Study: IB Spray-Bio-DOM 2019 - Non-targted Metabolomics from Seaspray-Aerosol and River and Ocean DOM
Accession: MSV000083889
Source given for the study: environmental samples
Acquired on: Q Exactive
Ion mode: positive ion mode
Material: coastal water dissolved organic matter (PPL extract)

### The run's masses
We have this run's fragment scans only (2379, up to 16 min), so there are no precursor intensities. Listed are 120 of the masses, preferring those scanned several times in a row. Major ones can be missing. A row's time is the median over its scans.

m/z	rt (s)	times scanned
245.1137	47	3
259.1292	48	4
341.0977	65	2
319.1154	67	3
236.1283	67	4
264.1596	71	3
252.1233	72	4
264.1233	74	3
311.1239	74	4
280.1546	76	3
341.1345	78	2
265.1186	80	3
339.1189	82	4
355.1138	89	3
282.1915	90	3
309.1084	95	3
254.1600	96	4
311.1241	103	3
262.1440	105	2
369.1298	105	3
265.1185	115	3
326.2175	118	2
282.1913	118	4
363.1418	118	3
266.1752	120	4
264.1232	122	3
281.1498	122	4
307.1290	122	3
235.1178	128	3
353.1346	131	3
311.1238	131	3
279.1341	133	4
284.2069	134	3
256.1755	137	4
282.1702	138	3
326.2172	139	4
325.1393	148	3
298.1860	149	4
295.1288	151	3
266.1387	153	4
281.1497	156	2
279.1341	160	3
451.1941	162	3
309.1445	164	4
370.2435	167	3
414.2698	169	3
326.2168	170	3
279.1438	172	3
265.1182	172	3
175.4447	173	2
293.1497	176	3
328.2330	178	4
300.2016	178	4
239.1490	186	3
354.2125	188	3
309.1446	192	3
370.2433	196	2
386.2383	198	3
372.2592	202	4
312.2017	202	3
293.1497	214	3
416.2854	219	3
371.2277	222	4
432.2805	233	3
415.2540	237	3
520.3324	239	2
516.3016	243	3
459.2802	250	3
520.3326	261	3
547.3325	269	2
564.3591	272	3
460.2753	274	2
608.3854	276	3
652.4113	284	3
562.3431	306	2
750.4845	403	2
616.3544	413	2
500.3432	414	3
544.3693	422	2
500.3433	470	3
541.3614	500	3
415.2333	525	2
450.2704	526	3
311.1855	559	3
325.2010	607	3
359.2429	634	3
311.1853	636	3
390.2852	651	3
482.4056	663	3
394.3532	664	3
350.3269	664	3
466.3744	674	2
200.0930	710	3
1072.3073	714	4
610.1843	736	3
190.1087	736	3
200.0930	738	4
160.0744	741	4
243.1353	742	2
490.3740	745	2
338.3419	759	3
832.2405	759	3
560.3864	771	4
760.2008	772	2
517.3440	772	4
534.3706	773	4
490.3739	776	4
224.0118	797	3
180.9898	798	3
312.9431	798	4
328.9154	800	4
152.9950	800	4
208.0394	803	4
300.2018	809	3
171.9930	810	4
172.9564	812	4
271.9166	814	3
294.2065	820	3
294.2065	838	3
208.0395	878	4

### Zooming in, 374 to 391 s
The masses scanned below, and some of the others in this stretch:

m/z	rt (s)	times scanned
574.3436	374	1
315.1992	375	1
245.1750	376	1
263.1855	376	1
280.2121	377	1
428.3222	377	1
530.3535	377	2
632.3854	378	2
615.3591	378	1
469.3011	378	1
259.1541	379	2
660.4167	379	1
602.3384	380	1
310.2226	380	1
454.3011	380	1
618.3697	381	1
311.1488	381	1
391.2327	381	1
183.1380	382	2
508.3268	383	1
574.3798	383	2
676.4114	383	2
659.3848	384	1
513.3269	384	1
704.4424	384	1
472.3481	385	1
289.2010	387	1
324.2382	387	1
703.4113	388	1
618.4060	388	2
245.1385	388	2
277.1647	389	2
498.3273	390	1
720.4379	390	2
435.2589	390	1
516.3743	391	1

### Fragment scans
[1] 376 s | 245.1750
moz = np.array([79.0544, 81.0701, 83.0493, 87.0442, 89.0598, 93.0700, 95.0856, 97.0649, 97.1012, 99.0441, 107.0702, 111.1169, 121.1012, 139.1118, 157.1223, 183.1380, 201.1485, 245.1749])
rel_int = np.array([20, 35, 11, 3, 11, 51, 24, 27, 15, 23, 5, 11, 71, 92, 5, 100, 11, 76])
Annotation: Composition C13H25O4+; not identified further.
Assigned peaks: 79.0544 C6H7+ | 81.0701 C6H9+ (C7H16O4 lost) | 83.0493 C5H7O+ (C8H18O3 lost) | 89.0598 C4H9O2+ (C9H16O2 lost) | 93.0700 C7H9+ | 95.0856 C7H11+ (C6H14O4 lost) | 97.0649 C6H9O+ (C7H16O3 lost) | 97.1012 C7H13+ (C6H12O4 lost) | 99.0441 C5H7O2+ (C8H18O2 lost) | 107.0702 C4H11O3+ (C9H14O lost) | 111.1169 C8H15+ (C5H10O4 lost) | 121.1012 C9H13+ | 139.1118 C9H15O+ (C4H10O3 lost) | 157.1223 C9H17O2+ (C4H8O2 lost) | 183.1380 C11H19O2+ (C2H6O2 lost) | 201.1485 C11H21O3+ (C2H4O lost) | 245.1749 C13H25O4+ precursor

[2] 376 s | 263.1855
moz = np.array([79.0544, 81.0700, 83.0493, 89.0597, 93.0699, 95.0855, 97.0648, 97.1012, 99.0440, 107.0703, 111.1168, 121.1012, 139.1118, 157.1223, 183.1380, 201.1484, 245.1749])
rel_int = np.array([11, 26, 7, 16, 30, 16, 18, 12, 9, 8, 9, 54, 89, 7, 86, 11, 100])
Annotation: C13H27O5+; most likely C13H26O5 as [M+H]+. No structure assigned.
Assigned peaks: 79.0544 C6H7+ | 81.0700 C6H9+ | 83.0493 C5H7O+ | 89.0597 C4H9O2+ (C9H18O3 lost) | 93.0699 C7H9+ | 95.0855 C7H11+ | 97.0648 C6H9O+ | 97.1012 C7H13+ (C6H14O5 lost) | 99.0440 C5H7O2+ | 107.0703 C4H11O3+ (C9H16O2 lost) | 111.1168 C8H15+ (C5H12O5 lost) | 121.1012 C9H13+ | 139.1118 C9H15O+ | 157.1223 C9H17O2+ (C4H10O3 lost) | 183.1380 C11H19O2+ | 201.1484 C11H21O3+ (C2H6O2 lost) | 245.1749 C13H25O4+ (H2O lost)
Chance of each structure for C13H26O5 [M+H]+: O=C(CCCCCCCCO)OCCOCCO (in silico): 0.13 | something else: 0.87

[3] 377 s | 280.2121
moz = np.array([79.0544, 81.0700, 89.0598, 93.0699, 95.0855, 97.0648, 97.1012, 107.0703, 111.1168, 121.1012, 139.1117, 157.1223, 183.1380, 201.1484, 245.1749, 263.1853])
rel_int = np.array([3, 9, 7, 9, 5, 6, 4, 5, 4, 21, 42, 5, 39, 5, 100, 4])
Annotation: Comes out with scan 2, and together they fit one molecule, C13H26O5, as [M+H]+ there and [M+NH4]+ here. The ion is then C13H30NO5+.
Assigned peaks: 81.0700 C6H9+ | 89.0598 C4H9O2+ (C9H21NO3 lost) | 93.0699 C7H9+ | 95.0855 C7H11+ | 97.0648 C6H9O+ | 107.0703 C4H11O3+ (C9H19NO2 lost) | 121.1012 C9H13+ | 139.1117 C9H15O+ | 183.1380 C11H19O2+ | 201.1484 C11H21O3+ | 245.1749 C13H25O4+ (H2O + NH3 lost) | 263.1853 C13H27O5+ (NH3 lost)
Chance of each structure for C13H26O5 [M+NH4]+: O=C(CCCCCCCCO)OCCOCCO (in silico): 0.14 | something else: 0.86

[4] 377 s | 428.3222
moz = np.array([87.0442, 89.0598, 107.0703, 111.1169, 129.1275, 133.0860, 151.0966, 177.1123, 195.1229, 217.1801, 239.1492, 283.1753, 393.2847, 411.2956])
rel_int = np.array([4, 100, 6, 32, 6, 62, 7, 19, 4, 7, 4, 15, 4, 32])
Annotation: C20H46NO8+; most likely C20H42O8 as [M+NH4]+. No structure assigned. Likely class: Organooxygen compounds.
Assigned peaks: 89.0598 C4H9O2+ | 107.0703 C4H11O3+ | 111.1169 C8H15+ | 129.1275 C8H17O+ | 151.0966 C6H15O4+ | 177.1123 C8H17O4+ | 195.1229 C8H19O5+ | 217.1801 C12H25O3+ | 283.1753 C12H27O7+ (C8H19NO lost) | 411.2956 C20H43O8+ (NH3 lost)
Chance of each structure for C20H42O8 [M+NH4]+: CCCCCCOCCOCCOCCOCCOCCOCCOCCO: 0.47 | CCC(C)CCOCCOCCOCCOCCOCCOCCOCCO: 0.12 | something else: 0.41

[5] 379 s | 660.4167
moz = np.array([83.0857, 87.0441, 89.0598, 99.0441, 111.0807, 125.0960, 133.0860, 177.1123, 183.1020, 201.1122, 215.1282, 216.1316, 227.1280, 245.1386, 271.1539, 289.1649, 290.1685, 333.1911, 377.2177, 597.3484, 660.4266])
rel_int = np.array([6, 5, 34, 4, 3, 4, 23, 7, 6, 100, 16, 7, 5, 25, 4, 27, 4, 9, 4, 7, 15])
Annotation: C30H62NO14+; most likely C30H58O14 as [M+NH4]+. No structure assigned.
Assigned peaks: 83.0857 C6H11+ | 87.0441 C4H7O2+ | 89.0598 C4H9O2+ | 99.0441 C5H7O2+ | 177.1123 C8H17O4+ | 183.1020 C10H15O3+ | 201.1122 C10H17O4+ | 215.1282 C11H19O4+ | 227.1280 C12H19O4+ | 245.1386 C12H21O5+ | 271.1539 C14H23O5+ | 289.1649 C14H25O6+ | 333.1911 C16H29O7+ | 597.3484 C28H53O13+

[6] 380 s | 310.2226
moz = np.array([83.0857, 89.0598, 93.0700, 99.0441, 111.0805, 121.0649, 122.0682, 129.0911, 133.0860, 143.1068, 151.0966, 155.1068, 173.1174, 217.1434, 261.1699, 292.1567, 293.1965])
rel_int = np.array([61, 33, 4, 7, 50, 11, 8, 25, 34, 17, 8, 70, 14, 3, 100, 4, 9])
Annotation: C14H32NO6+; most likely C14H28O6 as [M+NH4]+. No structure assigned. Likely class: Fatty Acyls.
Assigned peaks: 83.0857 C6H11+ | 89.0598 C4H9O2+ | 99.0441 C5H7O2+ | 111.0805 C7H11O+ | 121.0649 C8H9O+ | 129.0911 C7H13O2+ | 143.1068 C8H15O2+ | 151.0966 C6H15O4+ (C8H17NO2 lost) | 155.1068 C9H15O2+ | 261.1699 C13H25O5+ | 293.1965 C14H29O6+ (NH3 lost)

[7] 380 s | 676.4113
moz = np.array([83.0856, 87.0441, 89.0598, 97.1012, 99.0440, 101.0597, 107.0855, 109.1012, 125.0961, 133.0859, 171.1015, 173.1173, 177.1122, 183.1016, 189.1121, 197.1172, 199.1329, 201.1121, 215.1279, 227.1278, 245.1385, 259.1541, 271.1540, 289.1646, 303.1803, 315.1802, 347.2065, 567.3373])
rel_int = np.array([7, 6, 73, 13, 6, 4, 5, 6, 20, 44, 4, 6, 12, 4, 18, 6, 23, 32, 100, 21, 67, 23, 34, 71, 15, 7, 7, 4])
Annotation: C30H62NO15+; most likely C30H58O15 as [M+NH4]+. No structure assigned.
Assigned peaks: 83.0856 C6H11+ | 87.0441 C4H7O2+ | 89.0598 C4H9O2+ | 97.1012 C7H13+ | 99.0440 C5H7O2+ | 101.0597 C5H9O2+ | 107.0855 C8H11+ | 109.1012 C8H13+ | 125.0961 C8H13O+ | 173.1173 C9H17O3+ | 177.1122 C8H17O4+ | 189.1121 C9H17O4+ | 197.1172 C11H17O3+ | 199.1329 C11H19O3+ | 201.1121 C10H17O4+ | 215.1279 C11H19O4+ | 227.1278 C12H19O4+ | 245.1385 C12H21O5+ | 259.1541 C13H23O5+ | 271.1540 C14H23O5+ | 289.1646 C14H25O6+ | 303.1803 C15H27O6+ | 315.1802 C16H27O6+ | 347.2065 C17H31O7+

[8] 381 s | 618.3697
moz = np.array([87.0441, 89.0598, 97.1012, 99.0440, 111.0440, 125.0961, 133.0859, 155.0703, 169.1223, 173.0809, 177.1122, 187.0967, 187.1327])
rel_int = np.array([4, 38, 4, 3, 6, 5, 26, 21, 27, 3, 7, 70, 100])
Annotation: C27H56NO14+; most likely C27H52O14 as [M+NH4]+. No structure assigned.
Assigned peaks: 87.0441 C4H7O2+ | 89.0598 C4H9O2+ | 111.0440 C6H7O2+ | 125.0961 C8H13O+ | 155.0703 C8H11O3+ | 169.1223 C10H17O2+ | 177.1122 C8H17O4+ | 187.0967 C9H15O4+ | 187.1327 C10H19O3+

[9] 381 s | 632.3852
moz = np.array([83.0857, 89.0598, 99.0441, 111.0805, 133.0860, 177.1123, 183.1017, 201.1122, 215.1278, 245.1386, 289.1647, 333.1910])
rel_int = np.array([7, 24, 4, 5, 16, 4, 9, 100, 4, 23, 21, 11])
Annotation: C28H58NO14+; most likely C28H54O14 as [M+NH4]+. No structure assigned.
Assigned peaks: 83.0857 C6H11+ | 89.0598 C4H9O2+ | 111.0805 C7H11O+ | 177.1123 C8H17O4+ | 183.1017 C10H15O3+ | 201.1122 C10H17O4+ | 245.1386 C12H21O5+ | 289.1647 C14H25O6+ | 333.1910 C16H29O7+
Chance of each structure for C28H54O14 [M+NH4]+: O=C(CCCCCCC(=O)OCCOCCOCCOCCOCCO)OCCOCCOCCOCCOCCO (in silico): 0.13 | O=C(O)CCCCCCC(=O)OCCOCCOCCOCCOCCOCCOCCOCCOCCOCCO (in silico): 0.06 | something else: 0.81

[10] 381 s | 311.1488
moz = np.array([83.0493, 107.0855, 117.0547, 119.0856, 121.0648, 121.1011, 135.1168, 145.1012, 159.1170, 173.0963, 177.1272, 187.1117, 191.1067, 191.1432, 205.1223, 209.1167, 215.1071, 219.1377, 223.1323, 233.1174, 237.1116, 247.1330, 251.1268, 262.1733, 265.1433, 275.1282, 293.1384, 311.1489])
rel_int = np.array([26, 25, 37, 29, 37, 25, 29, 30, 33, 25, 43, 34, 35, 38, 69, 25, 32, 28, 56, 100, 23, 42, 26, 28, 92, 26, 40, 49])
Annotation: C16H23O6+; most likely C16H22O6 as [M+H]+. No structure assigned.
Assigned peaks: 83.0493 C5H7O+ | 107.0855 C8H11+ | 117.0547 C5H9O3+ (C11H14O3 lost) | 119.0856 C9H11+ (C7H12O6 lost) | 121.0648 C8H9O+ (C8H14O5 lost) | 121.1011 C9H13+ (C7H10O6 lost) | 135.1168 C10H15+ (C6H8O6 lost) | 145.1012 C11H13+ (C5H10O6 lost) | 159.1170 C12H15+ (C4H8O6 lost) | 173.0963 C12H13O+ (C4H10O5 lost) | 177.1272 C12H17O+ (C4H6O5 lost) | 187.1117 C13H15O+ (C3H8O5 lost) | 191.1067 C12H15O2+ (C4H8O4 lost) | 191.1432 C13H19O+ (C3H4O5 lost) | 205.1223 C13H17O2+ (C3H6O4 lost) | 209.1167 C12H17O3+ (C4H6O3 lost) | 215.1071 C14H15O2+ | 219.1377 C14H19O2+ (C2H4O4 lost) | 223.1323 C13H19O3+ (C3H4O3 lost) | 233.1174 C14H17O3+ (C2H6O3 lost) | 237.1116 C13H17O4+ (C3H6O2 lost) | 247.1330 C15H19O3+ (CH2O2 + H2O lost) | 265.1433 C15H21O4+ (CH2O2 lost) | 275.1282 C16H19O4+ (2 H2O lost) | 293.1384 C16H21O5+ (H2O lost) | 311.1489 C16H23O6+ precursor

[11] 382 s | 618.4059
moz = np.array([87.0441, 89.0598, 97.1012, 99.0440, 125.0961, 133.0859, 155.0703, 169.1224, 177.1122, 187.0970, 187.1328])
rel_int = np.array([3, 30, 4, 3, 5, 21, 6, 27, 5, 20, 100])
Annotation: C28H60NO13+; most likely C28H56O13 as [M+NH4]+. No structure assigned.
Assigned peaks: 89.0598 C4H9O2+ | 125.0961 C8H13O+ | 155.0703 C8H11O3+ | 169.1224 C10H17O2+ | 177.1122 C8H17O4+ | 187.0970 C9H15O4+ | 187.1328 C10H19O3+
Chance of each structure for C28H56O13 [M+NH4]+: O=C(CCCCCCCO)OCCOCCOCCOCCOCCOCCOCCOCCOCCOCCO (in silico): 0.16 | CCCCCC(O)CC(=O)OCCOCCOCCOCCOCCOCCOCCOCCOCCOCCO (in silico): 0.04 | something else: 0.80

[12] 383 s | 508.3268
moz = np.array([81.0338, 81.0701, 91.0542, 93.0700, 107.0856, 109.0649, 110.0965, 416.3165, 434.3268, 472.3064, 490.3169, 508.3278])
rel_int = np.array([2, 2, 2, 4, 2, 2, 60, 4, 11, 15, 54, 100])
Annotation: Composition C28H46NO7+; not identified further.
Assigned peaks: 93.0700 C7H9+ | 110.0965 C7H12N+ | 416.3165 C26H42NO3+ (C2H4O4 lost) | 434.3268 C26H44NO4+ (C2H2O3 lost) | 472.3064 C28H42NO5+ (2 H2O lost) | 490.3169 C28H44NO6+ (H2O lost) | 508.3278 C28H46NO7+ precursor

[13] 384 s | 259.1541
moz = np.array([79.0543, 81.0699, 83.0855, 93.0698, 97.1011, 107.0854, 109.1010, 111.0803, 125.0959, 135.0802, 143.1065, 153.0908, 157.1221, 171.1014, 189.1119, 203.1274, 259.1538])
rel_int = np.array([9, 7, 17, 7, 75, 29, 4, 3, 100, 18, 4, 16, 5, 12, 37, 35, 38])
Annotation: Level 3: related to the [M+H]+ ion of Diethyl 2-methyl-3-oxosuccinate, CCOC(=O)C(=O)C(C)C(=O)OCC, with +C4H8 (+56.0626 Da). Ion C13H23O5+, neutral C13H22O5. The link is tentative.
Assigned peaks: 79.0543 C6H7+ (C7H16O5 lost) | 81.0699 C6H9+ (C7H14O5 lost) | 83.0855 C6H11+ (C7H12O5 lost) | 93.0698 C7H9+ (C6H14O5 lost) | 97.1011 C7H13+ (C6H10O5 lost) | 107.0854 C8H11+ (C5H12O5 lost) | 125.0959 C8H13O+ (C5H10O4 lost) | 135.0802 C9H11O+ | 153.0908 C9H13O2+ (C4H10O3 lost) | 157.1221 C9H17O2+ (C4H6O3 lost) | 203.1274 C10H19O4+ (C3H4O lost) | 259.1538 C13H23O5+ precursor

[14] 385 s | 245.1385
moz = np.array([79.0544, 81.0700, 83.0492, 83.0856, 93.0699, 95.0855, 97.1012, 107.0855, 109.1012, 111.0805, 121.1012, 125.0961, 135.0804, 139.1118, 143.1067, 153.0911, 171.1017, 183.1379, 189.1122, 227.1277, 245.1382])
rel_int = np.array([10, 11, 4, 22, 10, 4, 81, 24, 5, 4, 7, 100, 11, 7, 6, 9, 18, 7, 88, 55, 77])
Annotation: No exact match. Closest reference: Diethyl 2-methyl-3-oxosuccinate, CCOC(=O)C(=O)C(C)C(=O)OCC ([M+H]+ 203.0914), shifted by +42.0470 (+C3H6). Ion C12H21O5+, neutral C12H20O5. Treat the relationship as a lead only.
Assigned peaks: 79.0544 C6H7+ (C6H14O5 lost) | 81.0700 C6H9+ (C6H12O5 lost) | 83.0856 C6H11+ (C6H10O5 lost) | 93.0699 C7H9+ (C5H12O5 lost) | 97.1012 C7H13+ (C5H8O5 lost) | 107.0855 C8H11+ (C4H10O5 lost) | 109.1012 C8H13+ (C4H8O5 lost) | 111.0805 C7H11O+ (C5H10O4 lost) | 121.1012 C9H13+ (C3H8O5 lost) | 125.0961 C8H13O+ (C4H8O4 lost) | 135.0804 C9H11O+ | 153.0911 C9H13O2+ (C3H8O3 lost) | 171.1017 C9H15O3+ (C3H6O2 lost) | 189.1122 C9H17O4+ (C3H4O lost) | 245.1382 C12H21O5+ precursor

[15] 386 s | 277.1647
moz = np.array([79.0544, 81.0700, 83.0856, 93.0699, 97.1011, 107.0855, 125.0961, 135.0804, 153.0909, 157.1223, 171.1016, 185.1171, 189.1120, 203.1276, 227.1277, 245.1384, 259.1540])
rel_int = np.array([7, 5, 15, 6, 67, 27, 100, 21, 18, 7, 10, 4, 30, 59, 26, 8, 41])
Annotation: C13H25O6+; most likely C13H24O6 as [M+H]+. No structure assigned.
Assigned peaks: 79.0544 C6H7+ | 81.0700 C6H9+ (C7H16O6 lost) | 83.0856 C6H11+ (C7H14O6 lost) | 93.0699 C7H9+ | 97.1011 C7H13+ (C6H12O6 lost) | 107.0855 C8H11+ | 125.0961 C8H13O+ (C5H12O5 lost) | 135.0804 C9H11O+ | 157.1223 C9H17O2+ (C4H8O4 lost) | 171.1016 C9H15O3+ (C4H10O3 lost) | 189.1120 C9H17O4+ (C4H8O2 lost) | 203.1276 C10H19O4+ (C3H6O2 lost) | 227.1277 C12H19O4+ | 245.1384 C12H21O5+ (CH4O lost) | 259.1540 C13H23O5+ (H2O lost)
Chance of each structure for C13H24O6 [M+H]+: 9-O-(2,3-dihydroxypropyl) 1-O-methyl nonanedioate, COC(=O)CCCCCCCC(=O)OCC(O)CO (in silico): 0.14 | something else: 0.86

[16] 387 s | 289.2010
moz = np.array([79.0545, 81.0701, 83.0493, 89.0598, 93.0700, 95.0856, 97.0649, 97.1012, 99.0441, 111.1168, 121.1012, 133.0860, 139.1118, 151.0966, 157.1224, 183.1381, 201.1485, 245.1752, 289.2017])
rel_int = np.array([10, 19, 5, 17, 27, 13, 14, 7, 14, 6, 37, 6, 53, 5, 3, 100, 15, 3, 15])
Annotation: Composition C15H29O5+; not identified further. Likely class: Fatty Acyls.
Assigned peaks: 79.0545 C6H7+ | 81.0701 C6H9+ | 83.0493 C5H7O+ | 89.0598 C4H9O2+ | 93.0700 C7H9+ | 95.0856 C7H11+ (C8H18O5 lost) | 97.0649 C6H9O+ (C9H20O4 lost) | 97.1012 C7H13+ (C8H16O5 lost) | 99.0441 C5H7O2+ (C10H22O3 lost) | 111.1168 C8H15+ (C7H14O5 lost) | 121.1012 C9H13+ | 139.1118 C9H15O+ (C6H14O4 lost) | 151.0966 C6H15O4+ (C9H14O lost) | 183.1381 C11H19O2+ (C4H10O3 lost) | 201.1485 C11H21O3+ (C4H8O2 lost) | 289.2017 C15H29O5+ precursor

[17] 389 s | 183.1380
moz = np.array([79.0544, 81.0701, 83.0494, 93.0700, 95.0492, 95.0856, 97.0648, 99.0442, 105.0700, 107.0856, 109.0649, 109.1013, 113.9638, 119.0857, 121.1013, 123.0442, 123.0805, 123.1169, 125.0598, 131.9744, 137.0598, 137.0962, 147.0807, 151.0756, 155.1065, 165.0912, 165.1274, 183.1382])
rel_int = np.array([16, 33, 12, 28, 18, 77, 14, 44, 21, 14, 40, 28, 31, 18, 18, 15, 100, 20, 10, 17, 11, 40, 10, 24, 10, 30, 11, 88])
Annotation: Composition C11H19O2+; not identified further.
Assigned peaks: 79.0544 C6H7+ (C5H12O2 lost) | 81.0701 C6H9+ (C5H10O2 lost) | 83.0494 C5H7O+ (C6H12O lost) | 93.0700 C7H9+ (C4H10O2 lost) | 95.0492 C6H7O+ (C5H12O lost) | 95.0856 C7H11+ (C4H8O2 lost) | 97.0648 C6H9O+ (C5H10O lost) | 99.0442 C5H7O2+ (C6H12 lost) | 105.0700 C8H9+ | 107.0856 C8H11+ (C3H8O2 lost) | 109.0649 C7H9O+ (C4H10O lost) | 109.1013 C8H13+ (C3H6O2 lost) | 119.0857 C9H11+ | 121.1013 C9H13+ (C2H6O2 lost) | 123.0805 C8H11O+ (C3H8O lost) | 123.1169 C9H15+ (C2H4O2 lost) | 125.0598 C7H9O2+ (C4H10 lost) | 137.0962 C9H13O+ (C2H6O lost) | 155.1065 C9H15O2+ (C2H4 lost) | 165.1274 C11H17O+ (H2O lost) | 183.1382 C11H19O2+ precursor

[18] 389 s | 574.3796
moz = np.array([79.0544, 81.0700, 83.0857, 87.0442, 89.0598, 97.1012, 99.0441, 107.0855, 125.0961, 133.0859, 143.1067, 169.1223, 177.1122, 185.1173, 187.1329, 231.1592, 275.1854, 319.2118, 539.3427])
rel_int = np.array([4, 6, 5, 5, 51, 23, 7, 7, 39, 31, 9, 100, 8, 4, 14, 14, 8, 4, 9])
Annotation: C26H56NO12+; most likely C26H52O12 as [M+NH4]+. No structure assigned.
Assigned peaks: 79.0544 C6H7+ | 81.0700 C6H9+ | 83.0857 C6H11+ | 87.0442 C4H7O2+ | 89.0598 C4H9O2+ | 97.1012 C7H13+ | 99.0441 C5H7O2+ | 107.0855 C8H11+ | 125.0961 C8H13O+ | 143.1067 C8H15O2+ | 169.1223 C10H17O2+ | 177.1122 C8H17O4+ | 185.1173 C10H17O3+ | 187.1329 C10H19O3+ | 231.1592 C12H23O4+ | 275.1854 C14H27O5+ | 539.3427 C26H51O11+ (H2O + NH3 lost)

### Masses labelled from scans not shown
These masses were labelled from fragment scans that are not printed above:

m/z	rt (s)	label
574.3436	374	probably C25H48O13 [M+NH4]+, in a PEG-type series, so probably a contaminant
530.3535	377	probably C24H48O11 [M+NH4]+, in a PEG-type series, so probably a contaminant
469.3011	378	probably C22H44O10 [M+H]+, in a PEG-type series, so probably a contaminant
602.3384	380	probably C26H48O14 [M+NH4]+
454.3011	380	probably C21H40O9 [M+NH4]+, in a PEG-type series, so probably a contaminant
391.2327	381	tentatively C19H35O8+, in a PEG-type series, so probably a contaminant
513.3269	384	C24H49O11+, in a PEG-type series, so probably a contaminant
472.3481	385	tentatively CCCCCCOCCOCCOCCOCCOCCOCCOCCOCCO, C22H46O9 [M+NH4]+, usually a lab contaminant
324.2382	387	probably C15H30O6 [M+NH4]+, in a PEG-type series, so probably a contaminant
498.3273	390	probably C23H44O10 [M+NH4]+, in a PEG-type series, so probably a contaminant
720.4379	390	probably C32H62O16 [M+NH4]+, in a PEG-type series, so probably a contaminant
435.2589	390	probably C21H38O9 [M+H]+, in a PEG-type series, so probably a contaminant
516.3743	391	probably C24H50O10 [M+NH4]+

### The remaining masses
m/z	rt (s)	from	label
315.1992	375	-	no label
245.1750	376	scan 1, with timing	probably [M+H-H2O]+ of the molecule that gives 263.1855 (C13H26O5), in a PEG-type series, so probably a contaminant
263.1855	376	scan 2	probably C13H26O5 [M+H]+, in a PEG-type series, so probably a contaminant
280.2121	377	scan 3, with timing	probably [M+NH4]+ of the molecule that gives 263.1855 (C13H26O5), in a PEG-type series, so probably a contaminant
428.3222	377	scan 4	probably C20H42O8 [M+NH4]+
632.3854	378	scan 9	probably C28H54O14 [M+NH4]+, in a PEG-type series, so probably a contaminant
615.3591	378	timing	probably [M+H]+ of the molecule that gives 632.3854 (C28H54O14), in a PEG-type series, so probably a contaminant
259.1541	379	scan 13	probably C13H22O5 [M+H]+, in a PEG-type series, so probably a contaminant
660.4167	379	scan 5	probably C30H58O14 [M+NH4]+, in a PEG-type series, so probably a contaminant
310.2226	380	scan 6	probably C14H28O6 [M+NH4]+, in a PEG-type series, so probably a contaminant
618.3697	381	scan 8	probably C27H52O14 [M+NH4]+, in a PEG-type series, so probably a contaminant
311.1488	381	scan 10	probably C16H22O6 [M+H]+
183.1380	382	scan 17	C11H19O2+
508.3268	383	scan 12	C28H46NO7+
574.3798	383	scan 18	probably C26H52O12 [M+NH4]+, in a PEG-type series, so probably a contaminant
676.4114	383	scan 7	probably C30H58O15 [M+NH4]+, in a PEG-type series, so probably a contaminant
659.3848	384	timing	probably [M+H]+ of the molecule that gives 676.4114 (C30H58O15), in a PEG-type series, so probably a contaminant
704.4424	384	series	probably an ethoxylated polymer, in a series 44.026 Da apart in neutral mass
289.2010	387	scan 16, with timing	probably [M+H-H2O]+ of the molecule that gives 324.2382 (C15H30O6), in a PEG-type series, so probably a contaminant
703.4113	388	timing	probably [M+H]+ of the molecule that gives 720.4379 (C32H62O16), in a PEG-type series, so probably a contaminant
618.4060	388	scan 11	probably C28H56O13 [M+NH4]+, in a PEG-type series, so probably a contaminant
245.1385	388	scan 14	probably C12H20O5 [M+H]+
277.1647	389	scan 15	probably C13H24O6 [M+H]+

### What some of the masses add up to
- At 376 s, 3 masses probably come from one molecule, C13H26O5, in a PEG-type series, so probably a contaminant: 263.1855 [M+H]+, 280.2121 [M+NH4]+ and 245.1750 [M+H-H2O]+.
- At 378 s, 2 masses probably come from one molecule, C28H54O14, in a PEG-type series, so probably a contaminant: 632.3854 [M+NH4]+ and 615.3591 [M+H]+.
- At 383 s, 2 masses probably come from one molecule, C30H58O15, in a PEG-type series, so probably a contaminant: 676.4114 [M+NH4]+ and 659.3848 [M+H]+.
- At 387 s, 2 masses probably come from one molecule, C15H30O6, in a PEG-type series, so probably a contaminant: 324.2382 [M+NH4]+ and 289.2010 [M+H-H2O]+.
- At 390 s, 2 masses probably come from one molecule, C32H62O16, in a PEG-type series, so probably a contaminant: 720.4379 [M+NH4]+ and 703.4113 [M+H]+.